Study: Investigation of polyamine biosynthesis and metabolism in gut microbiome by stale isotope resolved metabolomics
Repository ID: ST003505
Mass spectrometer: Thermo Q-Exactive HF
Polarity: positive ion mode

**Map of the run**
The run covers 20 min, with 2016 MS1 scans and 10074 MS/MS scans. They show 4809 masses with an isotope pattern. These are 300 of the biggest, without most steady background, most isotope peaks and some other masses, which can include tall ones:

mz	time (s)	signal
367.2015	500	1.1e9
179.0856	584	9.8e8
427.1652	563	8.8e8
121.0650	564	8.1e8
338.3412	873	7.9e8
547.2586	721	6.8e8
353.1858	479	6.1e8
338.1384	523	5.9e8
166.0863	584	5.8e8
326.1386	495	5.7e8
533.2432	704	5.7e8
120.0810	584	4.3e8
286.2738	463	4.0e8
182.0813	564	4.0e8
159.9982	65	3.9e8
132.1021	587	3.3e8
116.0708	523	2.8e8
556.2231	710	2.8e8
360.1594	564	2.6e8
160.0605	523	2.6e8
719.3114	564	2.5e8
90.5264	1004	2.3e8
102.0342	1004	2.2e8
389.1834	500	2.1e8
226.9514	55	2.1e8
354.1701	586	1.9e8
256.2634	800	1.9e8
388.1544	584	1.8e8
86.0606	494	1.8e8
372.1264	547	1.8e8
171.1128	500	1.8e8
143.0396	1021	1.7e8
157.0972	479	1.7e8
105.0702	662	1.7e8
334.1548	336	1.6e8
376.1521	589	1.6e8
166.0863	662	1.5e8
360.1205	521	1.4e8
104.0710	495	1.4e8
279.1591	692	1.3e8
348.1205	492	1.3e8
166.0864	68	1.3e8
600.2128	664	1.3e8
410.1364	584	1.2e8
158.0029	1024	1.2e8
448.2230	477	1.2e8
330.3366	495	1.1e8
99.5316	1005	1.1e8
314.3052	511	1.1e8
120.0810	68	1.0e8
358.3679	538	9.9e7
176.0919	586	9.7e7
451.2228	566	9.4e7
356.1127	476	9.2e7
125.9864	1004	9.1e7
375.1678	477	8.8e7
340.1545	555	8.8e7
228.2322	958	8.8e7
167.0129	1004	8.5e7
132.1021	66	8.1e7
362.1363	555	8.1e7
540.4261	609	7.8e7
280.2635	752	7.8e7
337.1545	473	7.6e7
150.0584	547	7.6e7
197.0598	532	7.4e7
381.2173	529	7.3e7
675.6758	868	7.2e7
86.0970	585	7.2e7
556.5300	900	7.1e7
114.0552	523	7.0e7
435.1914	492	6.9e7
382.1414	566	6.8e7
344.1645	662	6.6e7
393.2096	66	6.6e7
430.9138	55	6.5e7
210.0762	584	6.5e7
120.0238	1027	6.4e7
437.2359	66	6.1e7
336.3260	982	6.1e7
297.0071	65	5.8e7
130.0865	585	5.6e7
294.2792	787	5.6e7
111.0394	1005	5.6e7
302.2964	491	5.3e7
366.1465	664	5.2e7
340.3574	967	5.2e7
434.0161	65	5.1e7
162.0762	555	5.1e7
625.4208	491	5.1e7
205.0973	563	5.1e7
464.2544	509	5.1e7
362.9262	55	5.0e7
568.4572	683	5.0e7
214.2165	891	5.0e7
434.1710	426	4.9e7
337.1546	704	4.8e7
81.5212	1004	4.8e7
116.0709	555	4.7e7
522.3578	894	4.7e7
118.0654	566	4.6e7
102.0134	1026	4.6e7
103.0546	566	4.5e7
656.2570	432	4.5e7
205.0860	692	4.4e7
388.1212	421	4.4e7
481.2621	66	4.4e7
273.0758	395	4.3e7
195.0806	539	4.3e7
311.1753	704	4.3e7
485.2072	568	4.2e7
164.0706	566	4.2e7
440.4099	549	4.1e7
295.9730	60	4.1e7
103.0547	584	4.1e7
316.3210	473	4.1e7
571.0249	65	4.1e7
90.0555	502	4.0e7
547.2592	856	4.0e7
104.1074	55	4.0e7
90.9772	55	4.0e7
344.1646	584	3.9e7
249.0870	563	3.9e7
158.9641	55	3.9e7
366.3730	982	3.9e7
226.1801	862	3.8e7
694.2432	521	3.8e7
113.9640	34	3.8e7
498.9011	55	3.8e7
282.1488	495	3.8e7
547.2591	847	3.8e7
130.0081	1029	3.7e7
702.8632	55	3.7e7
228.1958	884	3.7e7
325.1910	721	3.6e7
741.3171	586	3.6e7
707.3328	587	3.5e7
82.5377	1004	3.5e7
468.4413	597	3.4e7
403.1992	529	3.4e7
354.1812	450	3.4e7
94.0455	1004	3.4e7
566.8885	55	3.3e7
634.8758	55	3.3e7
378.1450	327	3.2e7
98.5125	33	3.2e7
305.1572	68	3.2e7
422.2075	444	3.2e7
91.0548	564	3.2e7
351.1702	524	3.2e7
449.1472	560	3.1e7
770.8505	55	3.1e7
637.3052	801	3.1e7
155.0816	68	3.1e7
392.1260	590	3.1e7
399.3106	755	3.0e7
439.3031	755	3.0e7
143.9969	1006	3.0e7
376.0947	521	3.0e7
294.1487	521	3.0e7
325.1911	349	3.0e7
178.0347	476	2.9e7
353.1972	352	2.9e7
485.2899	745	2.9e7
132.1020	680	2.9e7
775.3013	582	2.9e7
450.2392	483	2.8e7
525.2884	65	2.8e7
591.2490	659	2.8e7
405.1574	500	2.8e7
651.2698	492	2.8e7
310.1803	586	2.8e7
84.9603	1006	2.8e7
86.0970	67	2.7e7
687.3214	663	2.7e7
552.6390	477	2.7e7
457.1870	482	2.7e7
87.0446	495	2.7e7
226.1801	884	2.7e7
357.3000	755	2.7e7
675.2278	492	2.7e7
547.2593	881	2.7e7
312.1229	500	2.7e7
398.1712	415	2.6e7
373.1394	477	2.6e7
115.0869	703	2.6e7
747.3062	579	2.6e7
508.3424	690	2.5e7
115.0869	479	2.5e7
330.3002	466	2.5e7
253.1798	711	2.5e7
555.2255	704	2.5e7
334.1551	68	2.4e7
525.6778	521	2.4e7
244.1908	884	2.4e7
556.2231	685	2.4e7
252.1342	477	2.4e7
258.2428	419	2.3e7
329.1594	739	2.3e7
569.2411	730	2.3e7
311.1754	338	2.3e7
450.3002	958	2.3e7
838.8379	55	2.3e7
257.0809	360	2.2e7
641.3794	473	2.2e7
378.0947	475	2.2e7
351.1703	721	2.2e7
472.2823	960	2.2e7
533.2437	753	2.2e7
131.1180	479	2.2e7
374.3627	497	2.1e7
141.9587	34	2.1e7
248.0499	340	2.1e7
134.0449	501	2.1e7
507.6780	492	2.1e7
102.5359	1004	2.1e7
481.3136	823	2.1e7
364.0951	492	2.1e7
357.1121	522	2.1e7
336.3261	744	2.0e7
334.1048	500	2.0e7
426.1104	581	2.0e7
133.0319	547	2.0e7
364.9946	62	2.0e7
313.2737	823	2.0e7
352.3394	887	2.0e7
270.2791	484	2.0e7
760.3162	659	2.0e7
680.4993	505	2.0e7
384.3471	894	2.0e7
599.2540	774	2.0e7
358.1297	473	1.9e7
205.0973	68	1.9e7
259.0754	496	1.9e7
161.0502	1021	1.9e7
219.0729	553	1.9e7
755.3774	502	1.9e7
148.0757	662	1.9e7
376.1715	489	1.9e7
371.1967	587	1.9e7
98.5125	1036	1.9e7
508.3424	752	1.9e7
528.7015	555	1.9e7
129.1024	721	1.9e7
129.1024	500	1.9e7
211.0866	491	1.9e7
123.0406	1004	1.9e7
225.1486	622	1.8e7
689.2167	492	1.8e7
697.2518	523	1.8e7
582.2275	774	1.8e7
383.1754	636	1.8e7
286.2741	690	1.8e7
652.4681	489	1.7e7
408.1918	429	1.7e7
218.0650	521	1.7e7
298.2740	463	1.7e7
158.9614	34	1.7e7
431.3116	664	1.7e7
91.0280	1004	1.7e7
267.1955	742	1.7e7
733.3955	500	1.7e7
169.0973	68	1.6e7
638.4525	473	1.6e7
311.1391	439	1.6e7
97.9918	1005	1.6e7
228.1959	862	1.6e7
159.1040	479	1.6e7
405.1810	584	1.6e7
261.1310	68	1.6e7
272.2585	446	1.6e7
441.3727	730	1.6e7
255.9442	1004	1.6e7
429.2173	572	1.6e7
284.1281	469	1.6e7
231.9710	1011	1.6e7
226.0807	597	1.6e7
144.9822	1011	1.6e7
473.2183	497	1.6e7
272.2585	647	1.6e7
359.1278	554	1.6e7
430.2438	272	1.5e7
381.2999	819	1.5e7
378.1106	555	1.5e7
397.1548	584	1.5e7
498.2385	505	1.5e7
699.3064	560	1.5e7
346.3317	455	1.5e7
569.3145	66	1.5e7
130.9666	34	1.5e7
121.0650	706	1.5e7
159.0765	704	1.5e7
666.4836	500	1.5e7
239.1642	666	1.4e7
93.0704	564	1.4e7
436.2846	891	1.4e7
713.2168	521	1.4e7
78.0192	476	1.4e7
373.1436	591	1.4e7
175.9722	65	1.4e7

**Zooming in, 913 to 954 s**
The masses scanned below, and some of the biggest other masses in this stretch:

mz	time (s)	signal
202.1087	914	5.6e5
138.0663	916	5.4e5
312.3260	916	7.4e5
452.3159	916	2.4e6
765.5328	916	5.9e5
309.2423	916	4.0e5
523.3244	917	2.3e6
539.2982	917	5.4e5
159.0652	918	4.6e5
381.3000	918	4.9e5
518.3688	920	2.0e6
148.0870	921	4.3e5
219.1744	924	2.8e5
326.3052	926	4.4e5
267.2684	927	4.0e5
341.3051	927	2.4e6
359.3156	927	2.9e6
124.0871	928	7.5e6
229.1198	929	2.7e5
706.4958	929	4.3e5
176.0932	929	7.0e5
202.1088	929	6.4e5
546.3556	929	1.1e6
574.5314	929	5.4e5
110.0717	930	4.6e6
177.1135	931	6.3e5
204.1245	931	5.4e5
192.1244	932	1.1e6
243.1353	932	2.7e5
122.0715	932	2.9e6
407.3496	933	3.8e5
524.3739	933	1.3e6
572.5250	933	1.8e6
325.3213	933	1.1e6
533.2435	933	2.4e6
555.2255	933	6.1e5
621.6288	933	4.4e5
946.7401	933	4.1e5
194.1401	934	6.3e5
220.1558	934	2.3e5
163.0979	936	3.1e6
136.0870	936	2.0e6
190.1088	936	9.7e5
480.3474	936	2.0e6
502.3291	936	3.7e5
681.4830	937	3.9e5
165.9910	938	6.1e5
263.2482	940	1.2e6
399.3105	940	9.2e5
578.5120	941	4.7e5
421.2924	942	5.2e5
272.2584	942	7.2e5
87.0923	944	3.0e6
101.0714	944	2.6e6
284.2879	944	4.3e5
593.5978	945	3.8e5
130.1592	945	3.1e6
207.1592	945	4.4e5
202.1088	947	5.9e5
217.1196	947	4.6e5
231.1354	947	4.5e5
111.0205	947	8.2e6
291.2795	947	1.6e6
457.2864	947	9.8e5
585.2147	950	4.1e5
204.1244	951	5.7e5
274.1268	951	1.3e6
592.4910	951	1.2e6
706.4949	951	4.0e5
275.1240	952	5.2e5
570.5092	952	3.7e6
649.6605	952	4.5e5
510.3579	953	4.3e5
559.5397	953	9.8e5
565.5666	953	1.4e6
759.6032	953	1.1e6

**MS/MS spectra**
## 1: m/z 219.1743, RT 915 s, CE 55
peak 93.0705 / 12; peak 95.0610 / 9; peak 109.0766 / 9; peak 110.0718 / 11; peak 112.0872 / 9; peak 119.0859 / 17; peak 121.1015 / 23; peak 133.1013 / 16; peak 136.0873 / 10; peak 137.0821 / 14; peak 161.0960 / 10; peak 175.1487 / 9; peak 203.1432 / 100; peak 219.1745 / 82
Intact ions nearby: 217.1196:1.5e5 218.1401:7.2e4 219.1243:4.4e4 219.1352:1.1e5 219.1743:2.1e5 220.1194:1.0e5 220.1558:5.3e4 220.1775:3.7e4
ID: Ion formula C15H23O+; adduct and structure open.
Assigned peaks:
- 93.0705 C7H9+
- 119.0859 C9H11+
- 121.1015 C9H13+ (loss of C6H10O)
- 133.1013 C10H13+ (loss of C5H10O)
- 161.0960 C11H13O+ (loss of C4H10)
- 175.1487 C13H19+ (loss of C2H4O)
- 203.1432 C14H19O+ (loss of CH4)
- 219.1745 C15H23O+ (precursor)

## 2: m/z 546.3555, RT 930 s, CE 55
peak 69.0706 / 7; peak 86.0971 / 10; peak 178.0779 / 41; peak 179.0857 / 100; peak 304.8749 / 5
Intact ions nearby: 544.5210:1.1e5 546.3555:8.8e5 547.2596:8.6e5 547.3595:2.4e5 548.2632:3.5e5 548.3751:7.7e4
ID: By mass alone: 86.0971 C5H12N+, 69.0706 C5H9+. No confident formula. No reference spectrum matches.

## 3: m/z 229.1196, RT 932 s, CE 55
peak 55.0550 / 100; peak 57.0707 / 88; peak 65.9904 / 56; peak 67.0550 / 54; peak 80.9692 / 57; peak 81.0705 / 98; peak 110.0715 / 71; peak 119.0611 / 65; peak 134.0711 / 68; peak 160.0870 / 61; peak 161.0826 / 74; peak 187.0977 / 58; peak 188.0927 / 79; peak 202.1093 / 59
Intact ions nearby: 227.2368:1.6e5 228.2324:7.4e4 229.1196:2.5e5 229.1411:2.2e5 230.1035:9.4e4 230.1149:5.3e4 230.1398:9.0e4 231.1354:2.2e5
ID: Ion formula probably C11H13N6+. The call may need more than this one scan.
Assigned peaks:
- 55.0550 C4H7+
- 57.0707 C4H9+
- 67.0550 C5H7+
- 81.0705 C6H9+
- 110.0715 C5H8N3+
- 119.0611 C7H7N2+
- 134.0711 C7H8N3+ (loss of C4H5N3)
- 160.0870 C9H10N3+ (loss of C2H3N3)
- 161.0826 C8H9N4+ (loss of C3H4N2)
- 202.1093 C10H12N5+ (loss of HCN)

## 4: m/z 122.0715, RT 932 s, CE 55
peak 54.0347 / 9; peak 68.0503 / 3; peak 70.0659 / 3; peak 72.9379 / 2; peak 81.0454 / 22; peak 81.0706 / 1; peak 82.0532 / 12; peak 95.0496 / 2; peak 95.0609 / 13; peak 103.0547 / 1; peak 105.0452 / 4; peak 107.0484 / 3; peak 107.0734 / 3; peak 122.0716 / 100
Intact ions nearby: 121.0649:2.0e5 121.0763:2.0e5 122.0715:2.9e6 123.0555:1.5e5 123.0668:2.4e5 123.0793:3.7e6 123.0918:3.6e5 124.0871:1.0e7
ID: Ion formula C6H8N3+; adduct and structure open.
Assigned peaks:
- 54.0347 C3H4N+ (loss of C3H4N2)
- 68.0503 C4H6N+ (loss of C2H2N2)
- 81.0454 C4H5N2+ (loss of C2H3N)
- 95.0609 C5H7N2+ (loss of HCN)
- 105.0452 C6H5N2+ (loss of NH3)
- 107.0484 C5H5N3+•
- 122.0716 C6H8N3+ (precursor)

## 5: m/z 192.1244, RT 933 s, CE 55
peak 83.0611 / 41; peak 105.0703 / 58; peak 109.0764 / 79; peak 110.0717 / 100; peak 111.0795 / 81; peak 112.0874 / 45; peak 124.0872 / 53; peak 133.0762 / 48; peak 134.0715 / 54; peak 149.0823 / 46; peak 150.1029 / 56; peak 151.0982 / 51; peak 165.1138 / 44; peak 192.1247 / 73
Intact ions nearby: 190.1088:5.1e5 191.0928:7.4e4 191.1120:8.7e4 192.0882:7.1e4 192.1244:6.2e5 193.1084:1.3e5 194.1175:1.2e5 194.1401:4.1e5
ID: Ion formula C9H14N5+; adduct and structure open.
Assigned peaks:
- 83.0611 C4H7N2+
- 109.0764 C6H9N2+ (loss of C3H5N3)
- 110.0717 C5H8N3+ (loss of C4H6N2)
- 112.0874 C5H10N3+ (loss of C4H4N2)
- 124.0872 C6H10N3+ (loss of C3H4N2)
- 133.0762 C8H9N2+ (loss of CH5N3)
- 134.0715 C7H8N3+ (loss of C2H6N2)
- 149.0823 C7H9N4+ (loss of C2H5N)
- 150.1029 C8H12N3+ (loss of CH2N2)
- 151.0982 C7H11N4+ (loss of C2H3N)
- 165.1138 C8H13N4+ (loss of HCN)
- 192.1247 C9H14N5+ (precursor)

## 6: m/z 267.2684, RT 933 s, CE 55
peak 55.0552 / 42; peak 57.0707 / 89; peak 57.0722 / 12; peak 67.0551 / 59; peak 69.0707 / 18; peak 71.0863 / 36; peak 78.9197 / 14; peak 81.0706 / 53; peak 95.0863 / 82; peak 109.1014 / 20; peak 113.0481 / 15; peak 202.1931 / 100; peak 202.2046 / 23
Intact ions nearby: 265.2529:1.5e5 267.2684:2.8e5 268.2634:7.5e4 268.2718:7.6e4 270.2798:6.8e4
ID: Ion formula C18H35O+; adduct and structure open. Class: Fatty Acyls.
Assigned peaks:
- 55.0552 C4H7+
- 57.0707 C4H9+
- 67.0551 C5H7+
- 69.0707 C5H9+
- 71.0863 C5H11+
- 81.0706 C6H9+
- 95.0863 C7H11+
- 109.1014 C8H13+

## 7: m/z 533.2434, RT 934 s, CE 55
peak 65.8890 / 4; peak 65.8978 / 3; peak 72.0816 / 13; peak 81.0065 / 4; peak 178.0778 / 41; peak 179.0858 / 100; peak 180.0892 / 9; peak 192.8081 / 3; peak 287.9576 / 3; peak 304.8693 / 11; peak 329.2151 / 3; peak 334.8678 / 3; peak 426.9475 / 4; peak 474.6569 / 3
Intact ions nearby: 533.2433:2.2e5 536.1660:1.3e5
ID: Likely formula C34H32N2O4 ([M+H]+, ion C34H33N2O4+).
Possible structures for C34H32N2O4 [M+H]+ (probability):
- O=C(NCCCCNC(=O)OCC1c2ccccc2-c2ccccc21)OCC1c2ccccc2-c2ccccc21 (in silico), p=23%
- not listed, p=77%
Assigned peaks:
- 72.0816 C4H10N+
- 178.0778 C14H10+•
- 179.0858 C14H11+

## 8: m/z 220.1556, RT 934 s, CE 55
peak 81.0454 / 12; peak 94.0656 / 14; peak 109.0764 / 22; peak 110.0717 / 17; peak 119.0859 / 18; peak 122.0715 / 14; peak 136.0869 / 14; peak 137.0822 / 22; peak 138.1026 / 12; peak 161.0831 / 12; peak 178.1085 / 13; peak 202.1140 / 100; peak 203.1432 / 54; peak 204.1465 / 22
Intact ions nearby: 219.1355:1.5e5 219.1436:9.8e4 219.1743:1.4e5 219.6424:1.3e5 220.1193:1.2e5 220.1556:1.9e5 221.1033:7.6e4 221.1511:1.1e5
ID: By mass alone: 161.0831 C8H9N4+, 122.0715 C6H8N3+, 110.0717 C5H8N3+, 109.0764 C6H9N2+, 81.0454 C4H5N2+. Possible markers: 110.0717 (histidine immonium). No confident formula. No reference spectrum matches. The spectrum may be mixed.

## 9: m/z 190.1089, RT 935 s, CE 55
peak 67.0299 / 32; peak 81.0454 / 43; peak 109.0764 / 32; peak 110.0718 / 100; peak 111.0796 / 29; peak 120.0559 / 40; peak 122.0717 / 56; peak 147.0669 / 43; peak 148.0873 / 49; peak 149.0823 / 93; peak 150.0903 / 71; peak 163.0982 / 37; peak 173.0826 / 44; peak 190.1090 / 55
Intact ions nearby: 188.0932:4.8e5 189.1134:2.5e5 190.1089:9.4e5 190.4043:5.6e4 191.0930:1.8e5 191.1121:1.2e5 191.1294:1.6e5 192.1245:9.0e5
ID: Ion formula C9H12N5+; adduct and structure open.
Assigned peaks:
- 67.0299 C3H3N2+
- 81.0454 C4H5N2+
- 109.0764 C6H9N2+ (loss of C3H3N3)
- 110.0718 C5H8N3+ (loss of C4H4N2)
- 120.0559 C6H6N3+ (loss of C3H6N2)
- 122.0717 C6H8N3+ (loss of C3H4N2)
- 147.0669 C7H7N4+ (loss of C2H5N)
- 148.0873 C8H10N3+ (loss of CH2N2)
- 149.0823 C7H9N4+ (loss of C2H3N)
- 150.0903 C7H10N4+•
- 163.0982 C8H11N4+ (loss of HCN)
- 173.0826 C9H9N4+ (loss of NH3)
- 190.1090 C9H12N5+ (precursor)

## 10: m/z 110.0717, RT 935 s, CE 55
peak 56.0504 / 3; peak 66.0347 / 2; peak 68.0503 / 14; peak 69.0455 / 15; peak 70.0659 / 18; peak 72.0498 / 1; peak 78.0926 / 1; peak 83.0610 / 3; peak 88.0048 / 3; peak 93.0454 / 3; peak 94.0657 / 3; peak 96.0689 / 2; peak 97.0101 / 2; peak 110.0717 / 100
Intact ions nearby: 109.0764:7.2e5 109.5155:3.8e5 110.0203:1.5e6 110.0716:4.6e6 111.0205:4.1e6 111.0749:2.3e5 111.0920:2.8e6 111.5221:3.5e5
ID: Ion formula C5H8N3+; adduct and structure open.
Assigned peaks:
- 56.0504 C3H6N+ (loss of C2H2N2)
- 66.0347 C4H4N+ (loss of CH4N2)
- 68.0503 C4H6N+ (loss of CH2N2)
- 69.0455 C3H5N2+ (loss of C2H3N)
- 70.0659 C4H8N+ (loss of CN2)
- 83.0610 C4H7N2+ (loss of HCN)
- 93.0454 C5H5N2+ (loss of NH3)
- 110.0717 C5H8N3+ (precursor)

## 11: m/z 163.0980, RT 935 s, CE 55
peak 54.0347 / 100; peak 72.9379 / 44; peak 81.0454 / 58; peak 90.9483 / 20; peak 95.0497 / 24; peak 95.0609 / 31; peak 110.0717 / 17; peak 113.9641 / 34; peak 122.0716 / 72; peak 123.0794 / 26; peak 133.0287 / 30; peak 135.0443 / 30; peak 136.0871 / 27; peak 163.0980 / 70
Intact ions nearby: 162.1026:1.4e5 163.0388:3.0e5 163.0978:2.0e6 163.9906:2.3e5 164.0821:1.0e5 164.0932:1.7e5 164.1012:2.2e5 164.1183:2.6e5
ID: Ion formula C8H11N4+; adduct and structure open.
Assigned peaks:
- 54.0347 C3H4N+
- 81.0454 C4H5N2+ (loss of C4H6N2)
- 95.0609 C5H7N2+ (loss of C3H4N2)
- 110.0717 C5H8N3+ (loss of C3H3N)
- 122.0716 C6H8N3+ (loss of C2H3N)
- 123.0794 C6H9N3+•
- 136.0871 C7H10N3+ (loss of HCN)
- 163.0980 C8H11N4+ (precursor)

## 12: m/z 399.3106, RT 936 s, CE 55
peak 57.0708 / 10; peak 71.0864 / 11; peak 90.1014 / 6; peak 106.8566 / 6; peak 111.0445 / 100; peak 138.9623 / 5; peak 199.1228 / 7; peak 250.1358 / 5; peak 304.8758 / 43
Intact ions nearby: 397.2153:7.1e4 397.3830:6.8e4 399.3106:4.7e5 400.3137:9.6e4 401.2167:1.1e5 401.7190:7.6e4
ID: Likely formula C23H42O5 ([M+H]+, ion C23H43O5+).
Assigned peaks:
- 57.0708 C4H9+
- 71.0864 C5H11+
- 111.0445 C6H7O2+

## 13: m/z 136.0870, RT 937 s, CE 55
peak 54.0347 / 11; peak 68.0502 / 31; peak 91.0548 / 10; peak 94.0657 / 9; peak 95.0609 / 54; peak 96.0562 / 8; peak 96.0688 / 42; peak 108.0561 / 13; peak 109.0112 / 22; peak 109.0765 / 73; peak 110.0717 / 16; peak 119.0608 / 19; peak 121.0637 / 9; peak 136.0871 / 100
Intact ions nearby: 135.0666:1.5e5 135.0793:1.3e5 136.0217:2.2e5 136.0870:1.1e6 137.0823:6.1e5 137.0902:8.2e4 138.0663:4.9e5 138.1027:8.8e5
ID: Ion formula C7H10N3+; adduct and structure open.
Assigned peaks:
- 54.0347 C3H4N+ (loss of C4H6N2)
- 68.0502 C4H6N+ (loss of C3H4N2)
- 94.0657 C6H8N+ (loss of CH2N2)
- 95.0609 C5H7N2+ (loss of C2H3N)
- 96.0562 C4H6N3+ (loss of C3H4)
- 108.0561 C5H6N3+ (loss of C2H4)
- 109.0765 C6H9N2+ (loss of HCN)
- 110.0717 C5H8N3+ (loss of C2H2)
- 119.0608 C7H7N2+ (loss of NH3)
- 121.0637 C6H7N3+•
- 136.0871 C7H10N3+ (precursor)

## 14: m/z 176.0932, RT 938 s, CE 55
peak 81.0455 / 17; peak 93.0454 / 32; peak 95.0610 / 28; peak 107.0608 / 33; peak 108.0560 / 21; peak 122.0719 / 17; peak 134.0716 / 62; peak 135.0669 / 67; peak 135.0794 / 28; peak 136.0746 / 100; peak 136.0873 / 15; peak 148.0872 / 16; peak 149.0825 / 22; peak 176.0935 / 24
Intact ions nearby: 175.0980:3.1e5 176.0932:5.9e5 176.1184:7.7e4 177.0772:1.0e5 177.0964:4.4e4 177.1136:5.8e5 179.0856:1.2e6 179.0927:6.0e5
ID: Ion formula C8H10N5+; adduct and structure open.
Assigned peaks:
- 81.0455 C4H5N2+ (loss of C4H5N3)
- 93.0454 C5H5N2+ (loss of C3H5N3)
- 95.0610 C5H7N2+ (loss of C3H3N3)
- 107.0608 C6H7N2+ (loss of C2H3N3)
- 108.0560 C5H6N3+ (loss of C3H4N2)
- 122.0719 C6H8N3+ (loss of C2H2N2)
- 134.0716 C7H8N3+ (loss of CH2N2)
- 135.0669 C6H7N4+ (loss of C2H3N)
- 135.0794 C7H9N3+•
- 136.0746 C6H8N4+•
- 136.0873 C7H10N3+ (loss of CN2)
- 149.0825 C7H9N4+ (loss of HCN)
- 176.0935 C8H10N5+ (precursor)

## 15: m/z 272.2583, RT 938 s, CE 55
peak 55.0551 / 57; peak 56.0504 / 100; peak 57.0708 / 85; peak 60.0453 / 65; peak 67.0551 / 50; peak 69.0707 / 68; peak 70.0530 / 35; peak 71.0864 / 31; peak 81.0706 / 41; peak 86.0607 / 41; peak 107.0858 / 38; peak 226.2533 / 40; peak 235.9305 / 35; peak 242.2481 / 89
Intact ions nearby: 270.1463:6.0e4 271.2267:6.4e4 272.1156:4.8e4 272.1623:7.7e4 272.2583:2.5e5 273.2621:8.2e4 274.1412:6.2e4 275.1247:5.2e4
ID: Ion formula C16H34NO2+; adduct and structure open.
Assigned peaks:
- 55.0551 C4H7+
- 56.0504 C3H6N+
- 57.0708 C4H9+
- 60.0453 C2H6NO+
- 67.0551 C5H7+
- 69.0707 C5H9+
- 71.0864 C5H11+
- 81.0706 C6H9+
- 86.0607 C4H8NO+
- 107.0858 C8H11+
- 226.2533 C15H32N+ (loss of CH2O2)
- 242.2481 C15H32NO+ (loss of CH2O)

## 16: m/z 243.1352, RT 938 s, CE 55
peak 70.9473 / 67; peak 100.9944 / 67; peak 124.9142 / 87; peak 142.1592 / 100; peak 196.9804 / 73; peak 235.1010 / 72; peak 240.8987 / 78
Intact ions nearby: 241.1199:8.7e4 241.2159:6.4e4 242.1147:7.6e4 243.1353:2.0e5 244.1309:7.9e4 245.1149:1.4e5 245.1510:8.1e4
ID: Ion formula C12H15N6+; adduct and structure open. This ion alone may not settle the call. Much of the strong signal is not assigned to this ion.

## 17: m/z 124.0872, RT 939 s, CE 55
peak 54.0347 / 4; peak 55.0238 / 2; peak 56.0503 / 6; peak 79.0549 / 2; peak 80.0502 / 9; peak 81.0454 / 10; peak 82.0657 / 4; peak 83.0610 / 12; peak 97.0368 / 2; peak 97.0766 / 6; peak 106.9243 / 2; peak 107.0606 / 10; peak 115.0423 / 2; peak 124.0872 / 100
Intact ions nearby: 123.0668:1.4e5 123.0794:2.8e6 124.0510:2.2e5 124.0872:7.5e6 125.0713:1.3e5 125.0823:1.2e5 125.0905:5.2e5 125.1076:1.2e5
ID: Ion formula C6H10N3+; adduct and structure open.
Assigned peaks:
- 54.0347 C3H4N+ (loss of C3H6N2)
- 56.0503 C3H6N+ (loss of C3H4N2)
- 80.0502 C5H6N+ (loss of CH4N2)
- 81.0454 C4H5N2+ (loss of C2H5N)
- 82.0657 C5H8N+ (loss of CH2N2)
- 83.0610 C4H7N2+ (loss of C2H3N)
- 97.0766 C5H9N2+ (loss of HCN)
- 107.0606 C6H7N2+ (loss of NH3)
- 124.0872 C6H10N3+ (precursor)

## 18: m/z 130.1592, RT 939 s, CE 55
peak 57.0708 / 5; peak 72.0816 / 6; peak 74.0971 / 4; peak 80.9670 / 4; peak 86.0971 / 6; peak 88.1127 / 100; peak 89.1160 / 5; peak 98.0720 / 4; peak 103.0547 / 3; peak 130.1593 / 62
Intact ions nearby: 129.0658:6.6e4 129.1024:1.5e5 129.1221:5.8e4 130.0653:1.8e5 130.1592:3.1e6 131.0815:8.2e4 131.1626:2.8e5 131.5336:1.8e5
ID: Ion formula C8H20N+; adduct and structure open. Class: Organonitrogen compounds.
Assigned peaks:
- 57.0708 C4H9+ (loss of C4H11N)
- 72.0816 C4H10N+ (loss of C4H10)
- 74.0971 C4H12N+ (loss of C4H8)
- 86.0971 C5H12N+ (loss of C3H8)
- 88.1127 C5H14N+ (loss of C3H6)
- 130.1593 C8H20N+ (precursor)

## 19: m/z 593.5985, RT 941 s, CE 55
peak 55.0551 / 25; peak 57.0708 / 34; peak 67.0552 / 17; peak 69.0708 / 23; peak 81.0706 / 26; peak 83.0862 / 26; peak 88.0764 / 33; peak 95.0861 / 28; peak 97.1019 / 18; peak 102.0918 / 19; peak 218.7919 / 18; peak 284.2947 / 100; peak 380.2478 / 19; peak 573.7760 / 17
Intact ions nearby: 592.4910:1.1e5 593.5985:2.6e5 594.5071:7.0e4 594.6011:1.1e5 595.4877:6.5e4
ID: Ion formula probably C38H77N2O2+.

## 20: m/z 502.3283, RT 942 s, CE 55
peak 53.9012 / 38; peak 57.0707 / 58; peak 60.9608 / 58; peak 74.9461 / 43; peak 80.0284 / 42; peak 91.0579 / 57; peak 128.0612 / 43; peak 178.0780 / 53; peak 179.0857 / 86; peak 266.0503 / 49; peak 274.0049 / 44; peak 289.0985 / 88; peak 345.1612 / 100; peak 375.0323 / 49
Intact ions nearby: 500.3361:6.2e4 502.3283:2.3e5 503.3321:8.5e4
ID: Ion formula probably C31H45NNaO3+. This ion alone may not settle the call. Much of the strong signal is not assigned to this ion.

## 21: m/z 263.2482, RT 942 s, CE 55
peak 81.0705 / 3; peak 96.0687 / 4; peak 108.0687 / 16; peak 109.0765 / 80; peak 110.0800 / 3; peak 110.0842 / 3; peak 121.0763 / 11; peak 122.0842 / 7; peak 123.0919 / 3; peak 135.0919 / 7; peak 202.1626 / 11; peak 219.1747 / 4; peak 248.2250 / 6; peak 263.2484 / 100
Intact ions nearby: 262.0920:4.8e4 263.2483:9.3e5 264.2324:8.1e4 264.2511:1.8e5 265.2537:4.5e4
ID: Ion formula probably C17H31N2+.
Assigned peaks:
- 108.0687 C6H8N2+•
- 109.0765 C6H9N2+
- 121.0763 C7H9N2+
- 123.0919 C7H11N2+
- 135.0919 C8H11N2+
- 263.2484 C17H31N2+ (precursor)

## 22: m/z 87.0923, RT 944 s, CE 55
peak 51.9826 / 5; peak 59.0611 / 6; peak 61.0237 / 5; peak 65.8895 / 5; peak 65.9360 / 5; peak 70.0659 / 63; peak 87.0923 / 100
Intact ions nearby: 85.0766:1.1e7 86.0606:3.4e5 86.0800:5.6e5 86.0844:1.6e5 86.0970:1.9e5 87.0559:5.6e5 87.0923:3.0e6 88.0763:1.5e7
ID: Mass differences fit NH3 to 70.0659, C2H4 to 59.0611. By mass alone: 70.0659 C4H8N+, 59.0611 C2H7N2+. Possible markers: 70.0659 (proline immonium). No confident formula. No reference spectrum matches.

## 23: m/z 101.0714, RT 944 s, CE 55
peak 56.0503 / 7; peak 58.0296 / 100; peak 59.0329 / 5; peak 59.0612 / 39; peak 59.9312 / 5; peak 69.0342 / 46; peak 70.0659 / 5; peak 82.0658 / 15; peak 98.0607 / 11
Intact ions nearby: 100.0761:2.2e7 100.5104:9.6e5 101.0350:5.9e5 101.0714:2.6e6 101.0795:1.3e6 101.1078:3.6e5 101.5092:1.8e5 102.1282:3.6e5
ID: Likely formula C4H8N2O ([M+H]+, ion C4H9N2O+). The spectrum may be mixed.
Assigned peaks:
- 56.0503 C3H6N+ (loss of CH3NO)
- 58.0296 C2H4NO+ (loss of C2H5N)
- 59.0612 C2H7N2+ (loss of C2H2O)

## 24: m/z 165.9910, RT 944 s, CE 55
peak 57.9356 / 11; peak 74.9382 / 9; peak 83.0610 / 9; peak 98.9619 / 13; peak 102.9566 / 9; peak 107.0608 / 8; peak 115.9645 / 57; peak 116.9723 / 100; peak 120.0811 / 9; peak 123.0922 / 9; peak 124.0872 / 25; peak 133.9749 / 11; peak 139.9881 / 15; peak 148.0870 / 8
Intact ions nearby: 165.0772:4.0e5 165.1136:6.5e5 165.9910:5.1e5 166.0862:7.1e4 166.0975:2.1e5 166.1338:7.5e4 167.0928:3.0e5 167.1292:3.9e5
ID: No confident formula. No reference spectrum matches.

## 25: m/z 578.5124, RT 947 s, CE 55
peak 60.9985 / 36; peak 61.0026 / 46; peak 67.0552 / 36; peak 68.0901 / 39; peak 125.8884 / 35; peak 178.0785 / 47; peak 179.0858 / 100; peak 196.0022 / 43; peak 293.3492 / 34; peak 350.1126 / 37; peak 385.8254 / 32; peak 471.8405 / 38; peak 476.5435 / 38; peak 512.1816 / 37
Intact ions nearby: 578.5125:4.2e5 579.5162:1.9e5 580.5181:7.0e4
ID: Ion formula C34H69NNaO4+; adduct and structure open. This ion alone may not settle the call. Much of the strong signal is not assigned to this ion.

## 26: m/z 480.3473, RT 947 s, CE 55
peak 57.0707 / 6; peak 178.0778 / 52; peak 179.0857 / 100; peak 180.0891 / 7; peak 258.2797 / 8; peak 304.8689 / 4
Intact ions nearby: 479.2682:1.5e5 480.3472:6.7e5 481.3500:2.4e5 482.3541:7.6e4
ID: Ion formula probably C31H46NO3+.
Assigned peaks:
- 57.0707 C4H9+
- 178.0778 C14H10+•
- 179.0857 C14H11+
- 258.2797 C16H36NO+

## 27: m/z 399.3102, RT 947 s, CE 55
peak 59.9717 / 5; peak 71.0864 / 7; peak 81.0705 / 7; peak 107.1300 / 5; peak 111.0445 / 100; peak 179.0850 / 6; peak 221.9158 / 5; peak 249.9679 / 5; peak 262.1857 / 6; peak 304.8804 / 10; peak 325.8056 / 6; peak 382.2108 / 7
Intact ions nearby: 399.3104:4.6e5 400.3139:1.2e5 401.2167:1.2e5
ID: Ion formula probably C23H43O5+. A better scan would help confirm this.
Assigned peaks:
- 71.0864 C5H11+
- 81.0705 C6H9+
- 111.0445 C6H7O2+

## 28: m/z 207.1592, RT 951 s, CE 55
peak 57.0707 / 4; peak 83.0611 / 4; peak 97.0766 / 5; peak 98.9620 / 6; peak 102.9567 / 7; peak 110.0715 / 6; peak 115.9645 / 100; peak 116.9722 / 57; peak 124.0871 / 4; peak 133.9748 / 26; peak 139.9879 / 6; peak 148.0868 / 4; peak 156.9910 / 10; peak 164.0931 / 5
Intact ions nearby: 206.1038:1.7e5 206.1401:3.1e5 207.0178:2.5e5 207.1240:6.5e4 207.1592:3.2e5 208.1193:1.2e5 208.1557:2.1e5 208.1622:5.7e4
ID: Ion formula probably C10H23O4+. The call may need more than this one scan. Much of the strong signal is not assigned to this ion.

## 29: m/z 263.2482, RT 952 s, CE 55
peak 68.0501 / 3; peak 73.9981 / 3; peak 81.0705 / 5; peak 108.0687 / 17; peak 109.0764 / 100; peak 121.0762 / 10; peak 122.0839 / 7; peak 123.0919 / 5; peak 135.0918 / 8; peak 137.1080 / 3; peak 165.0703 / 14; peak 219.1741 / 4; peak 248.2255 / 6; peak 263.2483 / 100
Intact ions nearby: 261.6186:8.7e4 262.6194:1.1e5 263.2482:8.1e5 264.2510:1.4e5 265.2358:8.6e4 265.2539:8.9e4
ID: Ion formula probably C17H31N2+.
Assigned peaks:
- 81.0705 C6H9+
- 108.0687 C6H8N2+•
- 109.0764 C6H9N2+
- 121.0762 C7H9N2+
- 123.0919 C7H11N2+
- 135.0918 C8H11N2+
- 263.2483 C17H31N2+ (precursor)

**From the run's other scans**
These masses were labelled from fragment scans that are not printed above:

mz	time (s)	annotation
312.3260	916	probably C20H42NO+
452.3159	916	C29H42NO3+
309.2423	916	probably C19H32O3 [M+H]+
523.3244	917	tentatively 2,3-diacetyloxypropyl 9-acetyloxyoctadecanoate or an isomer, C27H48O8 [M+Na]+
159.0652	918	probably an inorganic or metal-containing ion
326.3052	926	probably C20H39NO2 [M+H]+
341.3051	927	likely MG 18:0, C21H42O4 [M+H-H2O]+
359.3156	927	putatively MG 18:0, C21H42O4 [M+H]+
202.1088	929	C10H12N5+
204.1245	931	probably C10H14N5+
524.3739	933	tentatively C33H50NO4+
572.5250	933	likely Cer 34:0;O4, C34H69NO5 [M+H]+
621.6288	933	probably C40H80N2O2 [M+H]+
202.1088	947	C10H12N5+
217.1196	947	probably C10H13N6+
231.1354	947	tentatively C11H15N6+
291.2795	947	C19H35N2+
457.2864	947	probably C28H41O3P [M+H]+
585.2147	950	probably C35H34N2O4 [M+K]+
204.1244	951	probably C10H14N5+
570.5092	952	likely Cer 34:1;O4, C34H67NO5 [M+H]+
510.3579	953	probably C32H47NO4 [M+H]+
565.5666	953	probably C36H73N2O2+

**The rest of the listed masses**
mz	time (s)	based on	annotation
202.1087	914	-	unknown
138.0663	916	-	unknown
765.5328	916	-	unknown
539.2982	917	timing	probably [M+K]+ of the molecule that gives 523.3244 (C27H48O8)
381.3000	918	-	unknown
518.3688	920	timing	probably [M+NH4]+ of the molecule that gives 523.3244 (C27H48O8)
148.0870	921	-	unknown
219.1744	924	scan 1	C15H23O+
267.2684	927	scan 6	C18H35O+
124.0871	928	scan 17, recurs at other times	C6H10N3+ (perhaps background, or a peak's tail)
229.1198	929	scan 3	tentatively C11H13N6+
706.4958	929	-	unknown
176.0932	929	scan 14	C8H10N5+
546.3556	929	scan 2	unknown
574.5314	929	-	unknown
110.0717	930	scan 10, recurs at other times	C5H8N3+ (perhaps background, or a peak's tail)
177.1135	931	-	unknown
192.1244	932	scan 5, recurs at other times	C9H14N5+ (perhaps background, or a peak's tail)
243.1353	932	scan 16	probably C12H15N6+ (the spectrum may be mixed)
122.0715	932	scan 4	C6H8N3+
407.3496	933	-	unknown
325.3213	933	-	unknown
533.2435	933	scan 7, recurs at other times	probably C34H32N2O4 [M+H]+ (perhaps background, or a peak's tail)
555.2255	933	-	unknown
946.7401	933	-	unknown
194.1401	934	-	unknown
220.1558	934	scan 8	unknown
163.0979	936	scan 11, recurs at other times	C8H11N4+ (perhaps background, or a peak's tail)
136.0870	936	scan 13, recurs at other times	C7H10N3+ (perhaps background, or a peak's tail)
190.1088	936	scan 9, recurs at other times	C9H12N5+ (perhaps background, or a peak's tail)
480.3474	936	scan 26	tentatively C31H46NO3+
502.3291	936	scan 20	tentatively C31H45NNaO3+ (the spectrum may be mixed)
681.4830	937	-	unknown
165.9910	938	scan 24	unknown
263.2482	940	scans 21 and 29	tentatively C17H31N2+
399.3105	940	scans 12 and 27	probably C23H42O5 [M+H]+
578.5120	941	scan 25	probably C34H69NNaO4+ (the spectrum may be mixed)
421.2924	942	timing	probably [M+Na]+ of the molecule that gives 399.3105 (C23H42O5)
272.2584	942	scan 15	C16H34NO2+
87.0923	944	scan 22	unknown
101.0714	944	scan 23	probably C4H8N2O [M+H]+ (the spectrum may be mixed)
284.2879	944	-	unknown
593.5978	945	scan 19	tentatively C38H77N2O2+
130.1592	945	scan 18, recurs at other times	C8H20N+ (perhaps background, or a peak's tail)
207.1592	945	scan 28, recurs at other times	tentatively C10H23O4+ (the spectrum may be mixed) (perhaps background, or a peak's tail)
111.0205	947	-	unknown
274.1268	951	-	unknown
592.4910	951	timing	probably [M+Na]+ of the molecule that gives 570.5092 (likely Cer 34:1;O4)
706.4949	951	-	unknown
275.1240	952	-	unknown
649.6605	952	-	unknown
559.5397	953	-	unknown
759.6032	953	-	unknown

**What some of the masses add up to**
- At 917 s, 3 masses probably come from one molecule, tentatively 2,3-diacetyloxypropyl 9-acetyloxyoctadecanoate or an isomer (C27H48O8): 523.3244 [M+Na]+, 518.3688 [M+NH4]+ and 539.2982 [M+K]+.
- At 940 s, 2 masses probably come from one molecule, C23H42O5: 399.3105 [M+H]+ and 421.2924 [M+Na]+.
- At 952 s, 2 masses probably come from one molecule, likely Cer 34:1;O4 (C34H67NO5): 570.5092 [M+H]+ and 592.4910 [M+Na]+.